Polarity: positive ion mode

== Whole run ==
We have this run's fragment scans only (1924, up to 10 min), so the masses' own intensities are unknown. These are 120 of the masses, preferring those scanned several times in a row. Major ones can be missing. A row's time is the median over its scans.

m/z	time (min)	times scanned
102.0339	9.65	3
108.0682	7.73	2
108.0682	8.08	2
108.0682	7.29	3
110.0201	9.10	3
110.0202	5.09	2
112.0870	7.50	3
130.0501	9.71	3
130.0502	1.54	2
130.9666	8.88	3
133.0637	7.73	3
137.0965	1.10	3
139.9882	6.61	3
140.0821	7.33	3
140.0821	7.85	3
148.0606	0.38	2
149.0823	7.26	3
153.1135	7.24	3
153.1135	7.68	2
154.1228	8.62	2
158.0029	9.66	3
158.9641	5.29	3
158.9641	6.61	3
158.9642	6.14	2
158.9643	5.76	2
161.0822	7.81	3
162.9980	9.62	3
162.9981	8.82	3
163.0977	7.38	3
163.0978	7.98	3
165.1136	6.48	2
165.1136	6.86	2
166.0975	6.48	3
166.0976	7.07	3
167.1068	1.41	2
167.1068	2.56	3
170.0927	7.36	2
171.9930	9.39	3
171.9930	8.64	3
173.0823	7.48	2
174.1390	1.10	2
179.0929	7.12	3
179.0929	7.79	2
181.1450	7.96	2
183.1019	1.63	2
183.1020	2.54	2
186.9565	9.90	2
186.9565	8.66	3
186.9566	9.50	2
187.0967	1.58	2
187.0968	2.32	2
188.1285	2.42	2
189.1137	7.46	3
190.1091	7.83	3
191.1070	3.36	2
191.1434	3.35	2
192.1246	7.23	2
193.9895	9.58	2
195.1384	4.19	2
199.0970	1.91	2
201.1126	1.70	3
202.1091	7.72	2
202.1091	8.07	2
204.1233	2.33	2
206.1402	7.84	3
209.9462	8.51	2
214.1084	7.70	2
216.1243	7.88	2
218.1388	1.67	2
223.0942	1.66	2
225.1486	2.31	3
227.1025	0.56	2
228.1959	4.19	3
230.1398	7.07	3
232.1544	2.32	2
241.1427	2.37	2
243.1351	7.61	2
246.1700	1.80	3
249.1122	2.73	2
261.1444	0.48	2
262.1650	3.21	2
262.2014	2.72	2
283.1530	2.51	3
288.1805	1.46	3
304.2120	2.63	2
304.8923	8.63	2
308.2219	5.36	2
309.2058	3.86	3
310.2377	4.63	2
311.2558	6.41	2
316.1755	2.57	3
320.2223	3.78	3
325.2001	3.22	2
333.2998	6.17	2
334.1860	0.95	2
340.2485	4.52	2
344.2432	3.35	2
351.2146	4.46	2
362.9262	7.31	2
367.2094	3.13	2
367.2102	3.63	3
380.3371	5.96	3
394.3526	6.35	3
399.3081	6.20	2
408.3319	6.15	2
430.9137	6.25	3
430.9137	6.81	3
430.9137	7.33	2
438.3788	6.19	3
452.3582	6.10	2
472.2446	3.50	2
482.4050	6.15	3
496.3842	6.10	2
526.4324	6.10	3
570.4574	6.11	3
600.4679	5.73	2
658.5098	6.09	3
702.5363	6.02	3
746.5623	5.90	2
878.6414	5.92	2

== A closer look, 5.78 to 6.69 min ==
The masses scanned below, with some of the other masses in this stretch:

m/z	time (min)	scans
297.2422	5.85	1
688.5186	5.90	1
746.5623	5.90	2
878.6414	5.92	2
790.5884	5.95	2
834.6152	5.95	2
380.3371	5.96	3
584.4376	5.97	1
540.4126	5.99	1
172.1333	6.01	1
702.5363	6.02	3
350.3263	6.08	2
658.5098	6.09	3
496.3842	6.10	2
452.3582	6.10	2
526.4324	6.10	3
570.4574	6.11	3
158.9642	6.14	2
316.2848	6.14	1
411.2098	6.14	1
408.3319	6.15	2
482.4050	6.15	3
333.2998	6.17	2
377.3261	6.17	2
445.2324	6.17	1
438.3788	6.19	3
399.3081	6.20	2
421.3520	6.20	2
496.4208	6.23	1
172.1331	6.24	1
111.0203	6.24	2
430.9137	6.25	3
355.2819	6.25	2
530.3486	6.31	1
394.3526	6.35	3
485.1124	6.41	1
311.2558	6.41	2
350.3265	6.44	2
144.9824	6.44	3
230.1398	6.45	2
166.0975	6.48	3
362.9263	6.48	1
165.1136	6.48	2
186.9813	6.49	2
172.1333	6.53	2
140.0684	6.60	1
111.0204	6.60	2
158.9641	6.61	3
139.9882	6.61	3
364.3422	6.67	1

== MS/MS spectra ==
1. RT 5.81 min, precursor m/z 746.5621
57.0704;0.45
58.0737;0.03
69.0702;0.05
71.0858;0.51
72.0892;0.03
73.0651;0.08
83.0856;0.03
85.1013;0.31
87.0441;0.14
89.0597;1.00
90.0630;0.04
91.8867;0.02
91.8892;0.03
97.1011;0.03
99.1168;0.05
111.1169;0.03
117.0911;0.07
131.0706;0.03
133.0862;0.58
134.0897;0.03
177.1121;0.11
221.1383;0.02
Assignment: Likely formula C37H76O13 ([M+NH4]+, ion C37H80NO13+). Class: Organooxygen compounds.
Annotated peaks:
177.1121 C8H17O4+
133.0862 C6H13O3+
117.0911 C6H13O2+
99.1168 C7H15+
89.0597 C4H9O2+
87.0441 C4H7O2+
85.1013 C6H13+
73.0651 C4H9O+
71.0858 C5H11+
69.0702 C5H9+
57.0704 C4H9+

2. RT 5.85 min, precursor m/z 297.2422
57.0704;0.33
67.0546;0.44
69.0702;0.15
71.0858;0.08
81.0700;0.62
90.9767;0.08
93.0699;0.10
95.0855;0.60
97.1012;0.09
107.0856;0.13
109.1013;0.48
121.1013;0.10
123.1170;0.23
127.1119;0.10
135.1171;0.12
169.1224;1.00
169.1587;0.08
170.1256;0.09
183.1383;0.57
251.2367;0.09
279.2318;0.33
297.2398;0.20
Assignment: The ion is C18H33O3+.
Annotated peaks:
297.2398 C18H33O3+ (precursor)
279.2318 C18H31O2+
251.2367 C17H31O+
183.1383 C11H19O2+
169.1587 C11H21O+
169.1224 C10H17O2+
135.1171 C10H15+
127.1119 C8H15O+
123.1170 C9H15+
121.1013 C9H13+
109.1013 C8H13+
107.0856 C8H11+
97.1012 C7H13+
95.0855 C7H11+
93.0699 C7H9+
81.0700 C6H9+
71.0858 C5H11+
69.0702 C5H9+
67.0546 C5H7+
57.0704 C4H9+

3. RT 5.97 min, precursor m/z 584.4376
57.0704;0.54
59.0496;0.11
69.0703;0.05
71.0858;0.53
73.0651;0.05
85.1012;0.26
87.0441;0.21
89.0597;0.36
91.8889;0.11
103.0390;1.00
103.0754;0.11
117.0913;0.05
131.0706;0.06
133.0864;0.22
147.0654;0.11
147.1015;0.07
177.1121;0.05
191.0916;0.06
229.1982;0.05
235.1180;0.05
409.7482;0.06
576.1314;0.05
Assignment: Likely formula C29H58O10 ([M+NH4]+, ion C29H62NO10+). Class: Carboxylic acids and derivatives.
Annotated peaks:
235.1180 C10H19O6+
191.0916 C8H15O5+
177.1121 C8H17O4+
147.1015 C7H15O3+
147.0654 C6H11O4+
133.0864 C6H13O3+
131.0706 C6H11O3+
117.0913 C6H13O2+
103.0754 C5H11O2+
103.0390 C4H7O3+
89.0597 C4H9O2+
87.0441 C4H7O2+
85.1012 C6H13+
73.0651 C4H9O+
71.0858 C5H11+
69.0703 C5H9+
59.0496 C3H7O+
57.0704 C4H9+
Chance of each structure for C29H58O10 [M+NH4]+:
CCCCCCCCCCCCCOCCOCCOCCOCCOCCOCCOCCOCC(=O)O 0.50
not listed 0.50

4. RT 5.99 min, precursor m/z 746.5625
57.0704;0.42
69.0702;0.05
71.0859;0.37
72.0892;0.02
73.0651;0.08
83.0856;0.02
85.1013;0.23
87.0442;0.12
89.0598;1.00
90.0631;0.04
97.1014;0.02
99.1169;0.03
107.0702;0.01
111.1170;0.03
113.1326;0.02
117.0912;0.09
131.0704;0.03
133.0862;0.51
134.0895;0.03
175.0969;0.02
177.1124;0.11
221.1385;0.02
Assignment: Likely formula C37H76O13 ([M+NH4]+, ion C37H80NO13+). Class: Organooxygen compounds.
Annotated peaks:
177.1124 C8H17O4+
133.0862 C6H13O3+
117.0912 C6H13O2+
89.0598 C4H9O2+
87.0442 C4H7O2+
85.1013 C6H13+
73.0651 C4H9O+
71.0859 C5H11+
69.0702 C5H9+
57.0704 C4H9+

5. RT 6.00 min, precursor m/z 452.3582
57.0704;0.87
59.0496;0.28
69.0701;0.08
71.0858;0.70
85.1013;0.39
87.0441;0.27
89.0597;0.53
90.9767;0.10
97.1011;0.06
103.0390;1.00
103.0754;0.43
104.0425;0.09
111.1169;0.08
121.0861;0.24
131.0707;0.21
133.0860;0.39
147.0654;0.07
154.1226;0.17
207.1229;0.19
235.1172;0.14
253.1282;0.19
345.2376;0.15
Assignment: Likely formula C23H46O7 ([M+NH4]+, ion C23H50NO7+). Class: Carboxylic acids and derivatives.
Annotated peaks:
253.1282 C10H21O7+
235.1172 C10H19O6+
207.1229 C9H19O5+
154.1226 C9H16NO+
147.0654 C6H11O4+
133.0860 C6H13O3+
131.0707 C6H11O3+
121.0861 C5H13O3+
111.1169 C8H15+
103.0754 C5H11O2+
103.0390 C4H7O3+
97.1011 C7H13+
89.0597 C4H9O2+
87.0441 C4H7O2+
85.1013 C6H13+
71.0858 C5H11+
69.0701 C5H9+
59.0496 C3H7O+
57.0704 C4H9+

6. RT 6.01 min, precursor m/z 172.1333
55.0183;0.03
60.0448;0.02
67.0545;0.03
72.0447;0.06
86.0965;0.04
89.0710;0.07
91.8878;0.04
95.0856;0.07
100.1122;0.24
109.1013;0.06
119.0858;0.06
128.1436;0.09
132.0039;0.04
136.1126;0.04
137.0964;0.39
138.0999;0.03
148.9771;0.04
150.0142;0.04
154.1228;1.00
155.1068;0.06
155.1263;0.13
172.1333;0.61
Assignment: Tentative: gabapentin (C9H17NO2, [M+H]+), NCC1(CC(=O)O)CCCCC1, or a close isomer. Compound class: Carboxylic acids and derivatives.
Annotated peaks:
172.1333 C9H18NO2+ (precursor)
155.1068 C9H15O2+
154.1228 C9H16NO+
137.0964 C9H13O+
136.1126 C9H14N+
119.0858 C9H11+
109.1013 C8H13+
95.0856 C7H11+
67.0545 C5H7+
55.0183 C3H3O+

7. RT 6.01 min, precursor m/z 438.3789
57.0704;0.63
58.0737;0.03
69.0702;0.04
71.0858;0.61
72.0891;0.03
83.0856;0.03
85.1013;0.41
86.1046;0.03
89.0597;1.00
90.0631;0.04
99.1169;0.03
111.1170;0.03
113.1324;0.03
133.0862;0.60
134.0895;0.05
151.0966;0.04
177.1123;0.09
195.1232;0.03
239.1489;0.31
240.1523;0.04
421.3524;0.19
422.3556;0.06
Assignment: Likely formula C23H48O6 ([M+NH4]+, ion C23H52NO6+). Class: Organooxygen compounds.
Annotated peaks:
421.3524 C23H49O6+
239.1489 C10H23O6+
85.1013 C6H13+
71.0858 C5H11+
69.0702 C5H9+
57.0704 C4H9+

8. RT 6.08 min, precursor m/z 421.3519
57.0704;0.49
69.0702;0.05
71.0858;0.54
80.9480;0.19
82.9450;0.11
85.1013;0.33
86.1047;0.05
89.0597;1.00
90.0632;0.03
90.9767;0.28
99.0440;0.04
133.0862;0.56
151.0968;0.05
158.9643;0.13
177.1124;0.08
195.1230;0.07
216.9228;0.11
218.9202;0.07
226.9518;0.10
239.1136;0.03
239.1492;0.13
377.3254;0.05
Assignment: Comes out with scan 7, and together they fit one molecule, C23H48O6, as [M+NH4]+ there and [M+H]+ here. The ion is then C23H49O6+.
Annotated peaks:
377.3254 C21H45O5+
239.1492 C10H23O6+
195.1230 C8H19O5+
151.0968 C6H15O4+
85.1013 C6H13+
71.0858 C5H11+
69.0702 C5H9+
57.0704 C4H9+
Chance of each structure for C23H48O6 [M+H]+:
2-[2-[2-[2-(2-tridecoxyethoxy)ethoxy]ethoxy]ethoxy]ethanol, CCCCCCCCCCCCCOCCOCCOCCOCCOCCO 0.48
not listed 0.52

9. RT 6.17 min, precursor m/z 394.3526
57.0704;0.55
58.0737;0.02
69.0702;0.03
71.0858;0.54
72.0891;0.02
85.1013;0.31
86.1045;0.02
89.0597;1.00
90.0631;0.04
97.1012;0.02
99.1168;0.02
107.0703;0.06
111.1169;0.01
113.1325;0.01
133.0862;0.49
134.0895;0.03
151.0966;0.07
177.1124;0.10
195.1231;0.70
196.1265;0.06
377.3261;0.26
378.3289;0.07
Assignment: Likely formula C21H44O5 ([M+NH4]+, ion C21H48NO5+). Class: Organooxygen compounds.
Annotated peaks:
377.3261 C21H45O5+
195.1231 C8H19O5+
151.0966 C6H15O4+
107.0703 C4H11O3+
85.1013 C6H13+
71.0858 C5H11+
57.0704 C4H9+

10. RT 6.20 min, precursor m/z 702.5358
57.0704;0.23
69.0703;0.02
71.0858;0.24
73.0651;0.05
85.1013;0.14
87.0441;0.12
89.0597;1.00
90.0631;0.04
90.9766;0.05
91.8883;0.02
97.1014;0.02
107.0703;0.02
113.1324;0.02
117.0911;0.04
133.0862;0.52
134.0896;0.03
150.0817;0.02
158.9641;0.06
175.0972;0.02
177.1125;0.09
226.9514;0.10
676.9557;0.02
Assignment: Likely formula C35H72O12 ([M+NH4]+, ion C35H76NO12+). Class: Organooxygen compounds.
Annotated peaks:
177.1125 C8H17O4+
133.0862 C6H13O3+
117.0911 C6H13O2+
89.0597 C4H9O2+
87.0441 C4H7O2+
85.1013 C6H13+
73.0651 C4H9O+
71.0858 C5H11+
57.0704 C4H9+

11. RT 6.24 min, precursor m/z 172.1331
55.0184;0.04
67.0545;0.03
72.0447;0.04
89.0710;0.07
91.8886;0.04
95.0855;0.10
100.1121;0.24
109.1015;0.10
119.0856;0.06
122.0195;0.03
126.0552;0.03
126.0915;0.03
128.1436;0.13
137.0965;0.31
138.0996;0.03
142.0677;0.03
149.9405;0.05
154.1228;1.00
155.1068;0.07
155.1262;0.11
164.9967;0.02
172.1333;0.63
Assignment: Formula C9H17NO2, ion [M+H]+. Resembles gabapentin (C1CCCCC1(CN)CC(=O)O) but not peak for peak; possibly an isomer. (Organic acids and derivatives / Carboxylic acids and derivatives).
Annotated peaks:
172.1333 C9H18NO2+ (precursor)
155.1068 C9H15O2+
154.1228 C9H16NO+
137.0965 C9H13O+
119.0856 C9H11+
109.1015 C8H13+
95.0855 C7H11+
67.0545 C5H7+
55.0184 C3H3O+

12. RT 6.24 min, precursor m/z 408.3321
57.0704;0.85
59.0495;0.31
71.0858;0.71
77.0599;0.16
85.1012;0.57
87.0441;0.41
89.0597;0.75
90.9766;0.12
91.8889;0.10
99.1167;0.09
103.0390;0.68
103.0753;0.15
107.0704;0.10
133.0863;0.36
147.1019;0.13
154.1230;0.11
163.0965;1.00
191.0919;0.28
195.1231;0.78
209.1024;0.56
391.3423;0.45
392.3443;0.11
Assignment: Likely formula C21H42O6 ([M+NH4]+, ion C21H46NO6+). Class: Carboxylic acids and derivatives.
Annotated peaks:
209.1024 C8H17O6+
195.1231 C8H19O5+
191.0919 C8H15O5+
163.0965 C7H15O4+
154.1230 C9H16NO+
147.1019 C7H15O3+
107.0704 C4H11O3+
103.0753 C5H11O2+
103.0390 C4H7O3+
99.1167 C7H15+
87.0441 C4H7O2+
85.1012 C6H13+
77.0599 C3H9O2+
71.0858 C5H11+
59.0495 C3H7O+
57.0704 C4H9+

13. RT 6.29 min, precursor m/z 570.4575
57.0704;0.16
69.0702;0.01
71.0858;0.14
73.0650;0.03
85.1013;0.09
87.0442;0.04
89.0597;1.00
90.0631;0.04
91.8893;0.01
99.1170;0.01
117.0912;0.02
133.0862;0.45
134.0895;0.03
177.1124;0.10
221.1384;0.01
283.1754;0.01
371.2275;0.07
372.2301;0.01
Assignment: Likely formula C29H60O9 ([M+NH4]+, ion C29H64NO9+). Class: Organooxygen compounds.
Annotated peaks:
371.2275 C16H35O9+
177.1124 C8H17O4+
133.0862 C6H13O3+
89.0597 C4H9O2+
87.0442 C4H7O2+
85.1013 C6H13+
71.0858 C5H11+
57.0704 C4H9+
Chance of each structure for C29H60O9 [M+NH4]+:
CCCCCCCCCCCC(C)OCCOCCOCCOCCOCCOCCOCCOCCO 0.26
CCCCCCCCCCCCCOCCOCCOCCOCCOCCOCCOCCOCCO 0.14
CCCCCCCCCCC(CC)OCCOCCOCCOCCOCCOCCOCCOCCO (in silico) 0.04
CCCCCCC(CCCCCC)OCCOCCOCCOCCOCCOCCOCCOCCO (in silico) 0.03
not listed 0.53

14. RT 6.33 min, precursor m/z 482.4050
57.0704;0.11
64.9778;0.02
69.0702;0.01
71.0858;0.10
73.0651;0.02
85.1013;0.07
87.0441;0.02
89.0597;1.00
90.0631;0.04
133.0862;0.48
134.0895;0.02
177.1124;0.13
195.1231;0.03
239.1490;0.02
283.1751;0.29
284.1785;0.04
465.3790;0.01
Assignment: Likely formula C25H52O7 ([M+NH4]+, ion C25H56NO7+). Class: Organooxygen compounds.
Annotated peaks:
283.1751 C12H27O7+
85.1013 C6H13+
71.0858 C5H11+
57.0704 C4H9+
Chance of each structure for C25H52O7 [M+NH4]+:
CCCCCCCCCCCCCOCCOCCOCCOCCOCCOCCO 0.28
CCCCCCCCCCCC(C)OCCOCCOCCOCCOCCOCCO (in silico) 0.06
not listed 0.66

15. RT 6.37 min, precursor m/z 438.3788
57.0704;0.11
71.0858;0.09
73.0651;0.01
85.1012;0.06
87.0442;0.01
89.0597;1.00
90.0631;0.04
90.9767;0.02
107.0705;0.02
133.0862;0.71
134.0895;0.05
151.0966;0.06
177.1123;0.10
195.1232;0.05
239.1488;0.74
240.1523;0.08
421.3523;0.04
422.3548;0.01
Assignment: Likely formula C23H48O6 ([M+NH4]+, ion C23H52NO6+). Class: Organooxygen compounds.
Annotated peaks:
421.3523 C23H49O6+
239.1488 C10H23O6+
195.1232 C8H19O5+
151.0966 C6H15O4+
85.1012 C6H13+
71.0858 C5H11+
57.0704 C4H9+
Chance of each structure for C23H48O6 [M+NH4]+:
2-[2-[2-[2-(2-tridecoxyethoxy)ethoxy]ethoxy]ethoxy]ethanol, CCCCCCCCCCCCCOCCOCCOCCOCCOCCO 0.13
CCCCCCCCCCCC(C)OCCOCCOCCOCCOCCO (in silico) 0.08
CCCCCCCC(CCCCC)OCCOCCOCCOCCOCCO 0.03
not listed 0.76

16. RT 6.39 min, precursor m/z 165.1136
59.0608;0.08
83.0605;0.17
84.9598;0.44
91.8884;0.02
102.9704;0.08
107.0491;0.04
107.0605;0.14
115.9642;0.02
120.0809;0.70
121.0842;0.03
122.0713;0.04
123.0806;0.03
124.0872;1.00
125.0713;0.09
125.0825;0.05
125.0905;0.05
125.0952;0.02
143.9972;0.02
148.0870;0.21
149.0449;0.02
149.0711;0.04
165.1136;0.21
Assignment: The ion is C8H13N4+.
Annotated peaks:
165.1136 C8H13N4+ (precursor)
148.0870 C8H10N3+
125.0825 C5H9N4+
124.0872 C6H10N3+
107.0605 C6H7N2+
83.0605 C4H7N2+
59.0608 C2H7N2+

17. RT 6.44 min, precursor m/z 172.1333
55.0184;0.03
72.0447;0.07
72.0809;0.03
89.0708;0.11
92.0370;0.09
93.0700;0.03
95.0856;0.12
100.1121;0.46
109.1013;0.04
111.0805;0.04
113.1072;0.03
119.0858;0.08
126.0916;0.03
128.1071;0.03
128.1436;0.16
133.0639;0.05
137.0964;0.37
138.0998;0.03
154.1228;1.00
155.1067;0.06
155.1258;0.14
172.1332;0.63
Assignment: C9H17NO2, [M+H]+: gabapentin or an isomer (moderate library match). NCC1(CC(=O)O)CCCCC1. Class: Carboxylic acids and derivatives.
Annotated peaks:
172.1332 C9H18NO2+ (precursor)
155.1067 C9H15O2+
154.1228 C9H16NO+
137.0964 C9H13O+
119.0858 C9H11+
109.1013 C8H13+
95.0856 C7H11+
93.0700 C7H9+
55.0184 C3H3O+

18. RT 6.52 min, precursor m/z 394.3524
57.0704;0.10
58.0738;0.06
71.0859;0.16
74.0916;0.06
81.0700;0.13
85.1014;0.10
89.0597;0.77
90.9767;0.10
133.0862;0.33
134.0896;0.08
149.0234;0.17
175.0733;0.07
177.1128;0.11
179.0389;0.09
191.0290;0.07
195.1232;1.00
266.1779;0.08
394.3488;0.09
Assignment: Likely formula C21H44O5 ([M+NH4]+, ion C21H48NO5+). Class: Organooxygen compounds.
Annotated peaks:
394.3488 C21H48NO5+ (precursor)
195.1232 C8H19O5+
85.1014 C6H13+
81.0700 C6H9+
71.0859 C5H11+
57.0704 C4H9+
Chance of each structure for C21H44O5 [M+NH4]+:
2-[2-[2-(2-tridecoxyethoxy)ethoxy]ethoxy]ethanol, CCCCCCCCCCCCCOCCOCCOCCOCCO 0.13
2-[2-[2-(2-tridecan-7-yloxyethoxy)ethoxy]ethoxy]ethanol, CCCCCCC(CCCCCC)OCCOCCOCCOCCO 0.06
CCCCCCCCCCCC(C)OCCOCCOCCOCCO (in silico) 0.04
not listed 0.77

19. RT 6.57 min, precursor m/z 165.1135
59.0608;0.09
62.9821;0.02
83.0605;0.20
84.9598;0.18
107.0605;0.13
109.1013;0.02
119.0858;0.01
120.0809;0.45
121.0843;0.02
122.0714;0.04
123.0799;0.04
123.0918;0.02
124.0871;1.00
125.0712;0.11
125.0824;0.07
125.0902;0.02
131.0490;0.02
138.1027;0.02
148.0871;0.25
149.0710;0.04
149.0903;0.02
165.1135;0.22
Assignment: The ion is C8H13N4+.
Annotated peaks:
165.1135 C8H13N4+ (precursor)
148.0871 C8H10N3+
125.0824 C5H9N4+
124.0871 C6H10N3+
122.0714 C6H8N3+
107.0605 C6H7N2+
83.0605 C4H7N2+
59.0608 C2H7N2+

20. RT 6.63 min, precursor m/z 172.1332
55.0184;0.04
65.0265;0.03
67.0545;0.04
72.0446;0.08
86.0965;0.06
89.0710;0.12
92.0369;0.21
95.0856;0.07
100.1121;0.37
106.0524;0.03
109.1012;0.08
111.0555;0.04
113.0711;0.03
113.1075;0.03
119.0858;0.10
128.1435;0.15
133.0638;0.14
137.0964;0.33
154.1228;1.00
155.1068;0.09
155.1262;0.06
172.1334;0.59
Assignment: Formula C9H17NO2, ion [M+H]+. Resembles gabapentin (NCC1(CC(=O)O)CCCCC1) but not peak for peak; possibly an isomer. Belongs to Organic acids and derivatives > Carboxylic acids and derivatives.
Annotated peaks:
172.1334 C9H18NO2+ (precursor)
155.1068 C9H15O2+
154.1228 C9H16NO+
137.0964 C9H13O+
119.0858 C9H11+
109.1012 C8H13+
95.0856 C7H11+
67.0545 C5H7+
55.0184 C3H3O+

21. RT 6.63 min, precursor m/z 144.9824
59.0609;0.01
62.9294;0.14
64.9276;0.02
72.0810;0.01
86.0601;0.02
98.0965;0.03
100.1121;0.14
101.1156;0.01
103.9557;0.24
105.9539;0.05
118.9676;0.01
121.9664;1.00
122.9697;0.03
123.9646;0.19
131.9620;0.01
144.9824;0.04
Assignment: Reads as inorganic or metal-containing ion.

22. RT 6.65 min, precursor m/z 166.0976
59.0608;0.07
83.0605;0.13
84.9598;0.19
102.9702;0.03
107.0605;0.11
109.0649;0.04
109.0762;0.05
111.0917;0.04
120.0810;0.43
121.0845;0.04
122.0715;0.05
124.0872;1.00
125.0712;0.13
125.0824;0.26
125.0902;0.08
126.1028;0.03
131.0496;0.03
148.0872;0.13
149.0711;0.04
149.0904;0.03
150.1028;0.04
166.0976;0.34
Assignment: Likely formula C8H11N3O ([M+H]+, ion C8H12N3O+).
Annotated peaks:
166.0976 C8H12N3O+ (precursor)
148.0872 C8H10N3+
125.0712 C6H9N2O+
124.0872 C6H10N3+
122.0715 C6H8N3+
109.0762 C6H9N2+
109.0649 C7H9O+
107.0605 C6H7N2+
83.0605 C4H7N2+
59.0608 C2H7N2+
Chance of each structure for C8H11N3O [M+H]+:
N-(2,5-dimethylpyrimidin-4-yl)acetamide, CC(=O)Nc1nc(C)ncc1C (in silico) 0.09
CC(=O)Nc1cnc(C)nc1C (in silico) 0.04
CC(=O)Nc1nc(C)cnc1C (in silico) 0.04
not listed 0.83

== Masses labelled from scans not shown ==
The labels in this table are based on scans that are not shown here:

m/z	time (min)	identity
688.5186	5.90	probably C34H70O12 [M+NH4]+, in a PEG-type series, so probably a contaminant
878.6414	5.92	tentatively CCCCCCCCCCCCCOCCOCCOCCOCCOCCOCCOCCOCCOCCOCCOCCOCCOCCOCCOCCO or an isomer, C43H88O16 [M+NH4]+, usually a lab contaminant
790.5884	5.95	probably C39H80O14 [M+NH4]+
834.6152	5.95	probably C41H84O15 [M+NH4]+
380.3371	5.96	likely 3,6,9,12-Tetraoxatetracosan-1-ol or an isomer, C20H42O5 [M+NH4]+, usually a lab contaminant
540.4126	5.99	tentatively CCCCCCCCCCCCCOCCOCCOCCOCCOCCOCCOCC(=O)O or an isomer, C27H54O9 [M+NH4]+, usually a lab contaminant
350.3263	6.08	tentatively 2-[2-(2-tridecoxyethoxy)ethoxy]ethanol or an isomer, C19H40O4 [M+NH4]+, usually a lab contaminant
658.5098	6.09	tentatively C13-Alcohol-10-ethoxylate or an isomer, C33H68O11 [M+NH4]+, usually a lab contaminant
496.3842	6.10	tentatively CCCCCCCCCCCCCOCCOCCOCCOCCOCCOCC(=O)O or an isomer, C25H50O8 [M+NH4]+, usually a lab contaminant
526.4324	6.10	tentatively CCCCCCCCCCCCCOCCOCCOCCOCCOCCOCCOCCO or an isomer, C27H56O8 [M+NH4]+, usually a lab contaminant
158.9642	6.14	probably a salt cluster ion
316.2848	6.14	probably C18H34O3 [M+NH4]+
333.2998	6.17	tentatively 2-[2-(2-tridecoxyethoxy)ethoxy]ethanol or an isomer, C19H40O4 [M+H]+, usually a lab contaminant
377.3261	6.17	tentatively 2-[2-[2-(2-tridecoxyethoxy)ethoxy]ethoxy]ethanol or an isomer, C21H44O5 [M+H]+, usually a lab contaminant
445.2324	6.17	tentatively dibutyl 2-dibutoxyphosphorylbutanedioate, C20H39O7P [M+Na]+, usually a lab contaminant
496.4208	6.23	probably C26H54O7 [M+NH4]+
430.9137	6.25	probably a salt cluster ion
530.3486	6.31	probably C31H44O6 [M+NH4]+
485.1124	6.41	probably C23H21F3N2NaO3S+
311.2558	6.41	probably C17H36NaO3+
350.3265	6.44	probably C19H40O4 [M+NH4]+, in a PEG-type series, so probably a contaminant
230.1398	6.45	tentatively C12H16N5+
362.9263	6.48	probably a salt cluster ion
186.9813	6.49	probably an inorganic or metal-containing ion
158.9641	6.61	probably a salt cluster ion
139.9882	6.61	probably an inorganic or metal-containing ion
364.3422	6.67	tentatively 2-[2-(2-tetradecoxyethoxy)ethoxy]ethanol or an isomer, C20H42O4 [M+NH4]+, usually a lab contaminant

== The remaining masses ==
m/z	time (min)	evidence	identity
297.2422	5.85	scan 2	C18H33O3+
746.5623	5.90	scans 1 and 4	probably C37H76O13 [M+NH4]+
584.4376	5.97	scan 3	probably C29H58O10 [M+NH4]+
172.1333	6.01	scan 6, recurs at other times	tentatively gabapentin or an isomer, C9H17NO2 [M+H]+ (perhaps background, or a peak's tail)
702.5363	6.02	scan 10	probably C35H72O12 [M+NH4]+
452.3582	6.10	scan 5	probably C23H46O7 [M+NH4]+
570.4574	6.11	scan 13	probably C29H60O9 [M+NH4]+, in a PEG-type series, so probably a contaminant
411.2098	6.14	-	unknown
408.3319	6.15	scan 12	probably C21H42O6 [M+NH4]+
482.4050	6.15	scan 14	probably C25H52O7 [M+NH4]+, in a PEG-type series, so probably a contaminant
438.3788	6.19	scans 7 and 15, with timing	probably [M+NH4]+ of the molecule that gives 421.3520 (C23H48O6)
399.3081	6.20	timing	probably [M+Na]+ of the molecule that gives 377.3261 (C21H44O5), usually a lab contaminant
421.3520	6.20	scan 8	probably C23H48O6 [M+H]+
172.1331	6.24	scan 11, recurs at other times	tentatively gabapentin or an isomer, C9H17NO2 [M+H]+ (perhaps background, or a peak's tail)
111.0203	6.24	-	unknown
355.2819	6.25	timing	probably [M+Na]+ of the molecule that gives 333.2998 (tentatively 2-[2-(2-tridecoxyethoxy)ethoxy]ethanol or an isomer), usually a lab contaminant
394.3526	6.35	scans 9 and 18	probably C21H44O5 [M+NH4]+, in a PEG-type series, so probably a contaminant
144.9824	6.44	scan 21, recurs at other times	probably an inorganic or metal-containing ion (perhaps background, or a peak's tail)
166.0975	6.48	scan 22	probably C8H11N3O [M+H]+
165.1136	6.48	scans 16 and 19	C8H13N4+
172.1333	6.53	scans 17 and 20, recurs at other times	tentatively gabapentin or an isomer, C9H17NO2 [M+H]+ (perhaps background, or a peak's tail)
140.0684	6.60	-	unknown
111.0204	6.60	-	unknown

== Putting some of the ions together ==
- At 6.17 min, 2 masses probably come from one molecule, tentatively 2-[2-(2-tridecoxyethoxy)ethoxy]ethanol or an isomer (C19H40O4), usually a lab contaminant: 333.2998 [M+H]+ and 355.2819 [M+Na]+.
- At 6.17 min, 2 masses probably come from one molecule, tentatively 2-[2-[2-(2-tridecoxyethoxy)ethoxy]ethoxy]ethanol or an isomer (C21H44O5), usually a lab contaminant: 377.3261 [M+H]+ and 399.3081 [M+Na]+.
- At 6.20 min, 2 masses probably come from one molecule, C23H48O6: 421.3520 [M+H]+ and 438.3788 [M+NH4]+.